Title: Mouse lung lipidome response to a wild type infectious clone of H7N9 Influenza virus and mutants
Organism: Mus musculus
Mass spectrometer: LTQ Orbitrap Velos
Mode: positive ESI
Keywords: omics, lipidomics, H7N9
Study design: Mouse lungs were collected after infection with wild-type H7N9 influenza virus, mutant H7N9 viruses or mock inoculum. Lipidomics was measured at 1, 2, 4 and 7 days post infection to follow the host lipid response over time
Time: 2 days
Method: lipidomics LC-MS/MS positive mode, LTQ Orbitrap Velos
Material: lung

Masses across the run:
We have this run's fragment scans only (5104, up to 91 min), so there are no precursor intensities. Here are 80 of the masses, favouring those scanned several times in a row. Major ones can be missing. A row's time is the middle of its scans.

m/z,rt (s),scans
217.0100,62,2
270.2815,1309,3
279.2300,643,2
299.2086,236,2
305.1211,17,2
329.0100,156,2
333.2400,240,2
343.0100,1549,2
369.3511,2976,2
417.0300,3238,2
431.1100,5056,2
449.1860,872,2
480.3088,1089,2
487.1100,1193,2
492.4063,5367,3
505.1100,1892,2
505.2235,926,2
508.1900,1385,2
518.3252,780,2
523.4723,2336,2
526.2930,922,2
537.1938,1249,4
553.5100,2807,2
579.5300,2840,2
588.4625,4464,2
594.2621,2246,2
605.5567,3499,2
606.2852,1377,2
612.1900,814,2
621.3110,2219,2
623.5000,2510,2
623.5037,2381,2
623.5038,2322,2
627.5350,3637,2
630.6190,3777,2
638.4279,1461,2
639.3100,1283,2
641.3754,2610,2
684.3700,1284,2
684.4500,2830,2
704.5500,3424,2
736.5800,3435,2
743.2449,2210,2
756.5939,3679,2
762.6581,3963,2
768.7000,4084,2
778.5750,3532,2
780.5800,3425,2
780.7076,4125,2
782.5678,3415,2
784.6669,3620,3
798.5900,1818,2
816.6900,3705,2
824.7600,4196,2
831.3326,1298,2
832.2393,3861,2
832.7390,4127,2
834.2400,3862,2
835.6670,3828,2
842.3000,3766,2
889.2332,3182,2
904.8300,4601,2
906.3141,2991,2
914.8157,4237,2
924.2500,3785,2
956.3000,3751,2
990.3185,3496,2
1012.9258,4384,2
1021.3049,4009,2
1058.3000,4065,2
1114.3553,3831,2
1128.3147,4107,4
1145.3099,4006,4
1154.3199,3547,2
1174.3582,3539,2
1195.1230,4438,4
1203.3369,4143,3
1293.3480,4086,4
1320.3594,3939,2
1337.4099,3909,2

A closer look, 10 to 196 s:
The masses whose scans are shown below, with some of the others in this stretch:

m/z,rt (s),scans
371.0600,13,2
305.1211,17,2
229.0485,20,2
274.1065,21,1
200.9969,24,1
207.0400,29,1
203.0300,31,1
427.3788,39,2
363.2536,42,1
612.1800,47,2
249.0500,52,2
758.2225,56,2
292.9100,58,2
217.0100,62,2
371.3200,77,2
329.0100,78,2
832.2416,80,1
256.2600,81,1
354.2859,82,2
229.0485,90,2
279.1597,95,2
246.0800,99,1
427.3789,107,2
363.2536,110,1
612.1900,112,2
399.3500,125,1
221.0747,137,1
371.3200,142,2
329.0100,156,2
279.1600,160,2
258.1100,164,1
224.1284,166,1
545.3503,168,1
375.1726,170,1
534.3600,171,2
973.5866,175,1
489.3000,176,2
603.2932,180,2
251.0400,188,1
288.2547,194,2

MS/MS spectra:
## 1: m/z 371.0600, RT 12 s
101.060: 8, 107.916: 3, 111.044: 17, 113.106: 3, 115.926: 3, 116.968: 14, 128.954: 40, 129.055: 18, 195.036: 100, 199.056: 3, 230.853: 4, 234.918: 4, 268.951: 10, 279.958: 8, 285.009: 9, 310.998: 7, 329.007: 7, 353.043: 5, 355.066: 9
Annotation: Fragments with one fitting formula: 129.055 C6H9O3+, 111.044 C6H7O2+, 101.060 C5H9O2+.

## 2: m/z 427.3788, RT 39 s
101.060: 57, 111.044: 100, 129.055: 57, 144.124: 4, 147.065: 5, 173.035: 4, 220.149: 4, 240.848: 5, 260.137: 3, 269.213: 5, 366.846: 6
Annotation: Ion C26H51O4+, likely [M+H]+ of C26H50O4; structure open. Confidence 0.99.
Peak formulas, by exact mass: 101.060 C5H9O2+; 111.044 C6H7O2+; 129.055 C6H9O3+; 147.065 C6H11O4+
Candidates for C26H50O4 [M+H]+, with the chance of each: 0.21 bis(8-methylnonyl) hexanedioate, CC(C)CCCCCCCOC(=O)CCCCC(=O)OCCCCCCCC(C)C; 0.08 didecyl hexanedioate, CCCCCCCCCCOC(=O)CCCCC(=O)OCCCCCCCCCC; 0.03 bis(5-methyl-2-propan-2-ylhexyl) hexanedioate, CC(C)CCC(COC(=O)CCCCC(=O)OCC(CCC(C)C)C(C)C)C(C)C; 0.68 other

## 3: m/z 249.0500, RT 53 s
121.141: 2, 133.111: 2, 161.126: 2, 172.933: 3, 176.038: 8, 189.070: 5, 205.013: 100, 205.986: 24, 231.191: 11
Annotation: Formula candidates: C11H9N2O5+, score 0.08.

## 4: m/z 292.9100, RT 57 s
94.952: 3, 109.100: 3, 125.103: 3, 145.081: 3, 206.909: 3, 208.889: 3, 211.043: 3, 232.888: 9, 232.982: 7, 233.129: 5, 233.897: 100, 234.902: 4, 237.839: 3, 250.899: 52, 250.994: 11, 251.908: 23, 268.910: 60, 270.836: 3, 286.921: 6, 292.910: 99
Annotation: Reads as inorganic or metal-containing ion. Confidence 0.80.

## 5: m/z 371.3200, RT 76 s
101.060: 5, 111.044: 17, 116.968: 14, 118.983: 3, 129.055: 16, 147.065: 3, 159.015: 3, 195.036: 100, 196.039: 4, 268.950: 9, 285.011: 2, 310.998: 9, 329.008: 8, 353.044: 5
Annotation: Fragments with one fitting formula: 129.055 C6H9O3+, 111.044 C6H7O2+, 101.060 C5H9O2+.

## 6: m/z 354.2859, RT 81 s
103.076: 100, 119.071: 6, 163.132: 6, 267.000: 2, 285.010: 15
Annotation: Ion formula probably C17H40NO6+. Confidence 0.68.
Peak formulas, by exact mass: 103.076 C5H11O2+; 119.071 C5H11O3+; 163.132 C8H19O3+
Candidates for C17H36O6 [M+NH4]+, with the chance of each: 0.50 CCCCOCCOCCOCOCCOCCOCCCC; 0.50 other

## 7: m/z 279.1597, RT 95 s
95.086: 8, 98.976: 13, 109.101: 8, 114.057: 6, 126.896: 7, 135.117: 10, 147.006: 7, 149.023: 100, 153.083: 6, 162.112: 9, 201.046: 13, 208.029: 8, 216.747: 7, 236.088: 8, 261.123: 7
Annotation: Ion C16H23O4+, likely [M+H]+ of C16H22O4; structure open. Confidence 0.83. Class: Benzene and substituted derivatives.
Peak formulas, by exact mass: 95.086 C7H11+; 109.101 C8H13+; 135.117 C10H15+; 149.023 C8H5O3+
Candidates for C16H22O4 [M+H]+, with the chance of each: 0.11 Dibutyl phthalate, CCCCOC(=O)c1ccccc1C(=O)OCCCC; 0.03 Diisobutyl phthalate, CC(C)COC(=O)c1ccccc1C(=O)OCC(C)C; 0.03 Octyl hydrogen phthalate, CCCCCCCCOC(=O)c1ccccc1C(=O)O; 0.83 other

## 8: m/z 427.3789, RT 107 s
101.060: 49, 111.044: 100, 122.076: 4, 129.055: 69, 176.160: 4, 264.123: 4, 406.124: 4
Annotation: Ion C26H51O4+, likely [M+H]+ of C26H50O4; structure open. Confidence 0.99.
Peak formulas, by exact mass: 101.060 C5H9O2+; 111.044 C6H7O2+; 129.055 C6H9O3+
Candidates for C26H50O4 [M+H]+, with the chance of each: 0.21 bis(8-methylnonyl) hexanedioate, CC(C)CCCCCCCOC(=O)CCCCC(=O)OCCCCCCCC(C)C; 0.08 didecyl hexanedioate, CCCCCCCCCCOC(=O)CCCCC(=O)OCCCCCCCCCC; 0.03 bis(5-methyl-2-propan-2-ylhexyl) hexanedioate, CC(C)CCC(COC(=O)CCCCC(=O)OCC(CCC(C)C)C(C)C)C(C)C; 0.68 other

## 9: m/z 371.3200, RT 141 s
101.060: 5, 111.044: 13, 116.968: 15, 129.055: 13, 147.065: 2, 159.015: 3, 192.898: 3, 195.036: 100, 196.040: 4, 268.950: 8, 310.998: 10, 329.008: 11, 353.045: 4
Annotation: Fragments with one fitting formula: 129.055 C6H9O3+, 111.044 C6H7O2+.

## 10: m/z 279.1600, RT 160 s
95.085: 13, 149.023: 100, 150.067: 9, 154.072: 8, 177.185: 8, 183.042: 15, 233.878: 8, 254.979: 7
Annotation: Ion formula probably C16H23O4+. Confidence 0.62.
Peak formulas, by exact mass: 95.085 C7H11+; 149.023 C8H5O3+
Candidates for C16H22O4 [M+H]+, with the chance of each: 0.29 Dibutyl phthalate, CCCCOC(=O)c1ccccc1C(=O)OCCCC; 0.71 other

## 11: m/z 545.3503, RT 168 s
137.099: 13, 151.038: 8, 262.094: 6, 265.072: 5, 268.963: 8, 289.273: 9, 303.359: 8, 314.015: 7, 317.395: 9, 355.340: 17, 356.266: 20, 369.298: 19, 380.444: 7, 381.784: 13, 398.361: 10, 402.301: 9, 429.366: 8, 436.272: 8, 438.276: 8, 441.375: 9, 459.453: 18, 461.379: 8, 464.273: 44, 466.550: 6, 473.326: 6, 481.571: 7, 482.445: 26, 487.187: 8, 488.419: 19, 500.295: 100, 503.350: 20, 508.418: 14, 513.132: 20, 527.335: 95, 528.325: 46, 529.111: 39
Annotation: Mass differences fit NH3 to 528.325, C2H7N to 500.295.

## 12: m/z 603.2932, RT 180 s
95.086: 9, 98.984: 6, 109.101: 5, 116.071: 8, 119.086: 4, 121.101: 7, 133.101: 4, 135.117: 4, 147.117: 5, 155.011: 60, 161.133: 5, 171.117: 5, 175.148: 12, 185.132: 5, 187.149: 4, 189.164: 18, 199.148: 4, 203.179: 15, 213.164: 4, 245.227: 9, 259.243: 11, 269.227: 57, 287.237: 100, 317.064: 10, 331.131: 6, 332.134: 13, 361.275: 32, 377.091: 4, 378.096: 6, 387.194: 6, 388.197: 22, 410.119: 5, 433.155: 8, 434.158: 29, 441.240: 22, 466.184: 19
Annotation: Ion formula probably C29H48O11P+. Confidence 0.69.
Peak formulas, by exact mass: 95.086 C7H11+; 98.984 H4O4P+; 109.101 C8H13+; 121.101 C9H13+; 133.101 C10H13+; 135.117 C10H15+; 147.117 C11H15+; 155.011 C3H8O5P+; 161.133 C12H17+; 171.117 C13H15+; 175.148 C13H19+; 185.132 C14H17+; 187.149 C14H19+; 189.164 C14H21+; 203.179 C15H23+; 245.227 C18H29+; 259.243 C19H31+; 269.227 C20H29+; 287.237 C20H31O+; 317.064 C9H18O10P+; 331.131 C15H24O6P+; 361.275 C23H37O3+; 387.194 C19H32O6P+; 441.240 C23H38O6P+

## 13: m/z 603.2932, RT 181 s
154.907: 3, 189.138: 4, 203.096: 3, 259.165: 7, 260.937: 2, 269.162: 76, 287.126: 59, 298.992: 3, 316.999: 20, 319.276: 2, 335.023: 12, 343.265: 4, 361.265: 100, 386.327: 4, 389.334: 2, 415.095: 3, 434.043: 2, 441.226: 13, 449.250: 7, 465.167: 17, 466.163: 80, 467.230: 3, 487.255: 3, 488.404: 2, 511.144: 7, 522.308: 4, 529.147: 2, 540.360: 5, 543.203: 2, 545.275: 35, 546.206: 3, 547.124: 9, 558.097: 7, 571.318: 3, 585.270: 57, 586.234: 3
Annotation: Ion formula probably C29H48O11P+. A better scan would help confirm this. Confidence 0.72.
Peak formulas, by exact mass: 287.126 C10H24O7P+; 343.265 C23H35O2+; 441.226 C19H38O9P+; 449.250 C18H42O10P+; 466.163 C19H31O11P+•

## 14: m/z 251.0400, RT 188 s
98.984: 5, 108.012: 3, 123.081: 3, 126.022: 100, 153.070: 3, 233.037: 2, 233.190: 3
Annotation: The ion at 126.022 would be the monomer if this is a proton-bound dimer. Formula candidates: C12H12ClN2S+, score 0.19.

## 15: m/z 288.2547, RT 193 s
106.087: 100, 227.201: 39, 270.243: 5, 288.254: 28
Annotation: [M+H]+ of C16H33NO3; probably Lauryl diethanolamide, CCCCCCCCCCCC(=O)N(CCO)CCO or a near isomer. Confidence 0.83.
Peak formulas, by exact mass: 106.087 C4H12NO2+; 227.201 C14H27O2+; 270.243 C16H32NO2+; 288.254 precursor
Candidates for C16H33NO3 [M+H]+, with the chance of each: 0.43 Lauryl diethanolamide, CCCCCCCCCCCC(=O)N(CCO)CCO; 0.57 other

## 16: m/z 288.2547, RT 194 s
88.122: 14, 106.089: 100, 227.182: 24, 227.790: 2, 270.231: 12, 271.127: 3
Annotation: Ion formula probably C16H34NO3+. A better scan would help confirm this. Much of the strong signal is not assigned to this ion.

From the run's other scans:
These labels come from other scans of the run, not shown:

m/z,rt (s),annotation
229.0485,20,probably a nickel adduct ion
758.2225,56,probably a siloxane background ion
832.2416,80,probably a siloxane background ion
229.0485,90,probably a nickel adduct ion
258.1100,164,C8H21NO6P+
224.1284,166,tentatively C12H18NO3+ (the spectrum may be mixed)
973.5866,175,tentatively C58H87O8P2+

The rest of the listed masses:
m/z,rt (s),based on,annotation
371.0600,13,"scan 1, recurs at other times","unassigned (perhaps background, or a peak's tail)"
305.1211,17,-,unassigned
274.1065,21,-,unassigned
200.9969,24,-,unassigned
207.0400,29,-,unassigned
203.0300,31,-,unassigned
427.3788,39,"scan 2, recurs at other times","probably C26H50O4 [M+H]+ (perhaps background, or a peak's tail)"
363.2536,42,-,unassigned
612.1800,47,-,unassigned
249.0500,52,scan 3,unassigned
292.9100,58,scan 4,probably an inorganic or metal-containing ion
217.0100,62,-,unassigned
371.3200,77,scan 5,unassigned
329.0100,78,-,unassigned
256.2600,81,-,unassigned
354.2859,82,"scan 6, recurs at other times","tentatively C17H40NO6+ (perhaps background, or a peak's tail)"
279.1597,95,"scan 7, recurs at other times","probably C16H22O4 [M+H]+ (perhaps background, or a peak's tail)"
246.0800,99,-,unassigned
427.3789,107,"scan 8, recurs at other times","probably C26H50O4 [M+H]+ (perhaps background, or a peak's tail)"
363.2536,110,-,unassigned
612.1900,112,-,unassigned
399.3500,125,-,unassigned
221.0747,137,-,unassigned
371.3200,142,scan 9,unassigned
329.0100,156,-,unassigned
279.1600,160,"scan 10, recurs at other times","tentatively C16H23O4+ (perhaps background, or a peak's tail)"
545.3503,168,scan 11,unassigned
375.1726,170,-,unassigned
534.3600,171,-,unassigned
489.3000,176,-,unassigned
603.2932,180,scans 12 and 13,tentatively C29H48O11P+
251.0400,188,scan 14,unassigned
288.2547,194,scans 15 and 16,"likely Lauryl diethanolamide or an isomer, C16H33NO3 [M+H]+, usually a lab contaminant"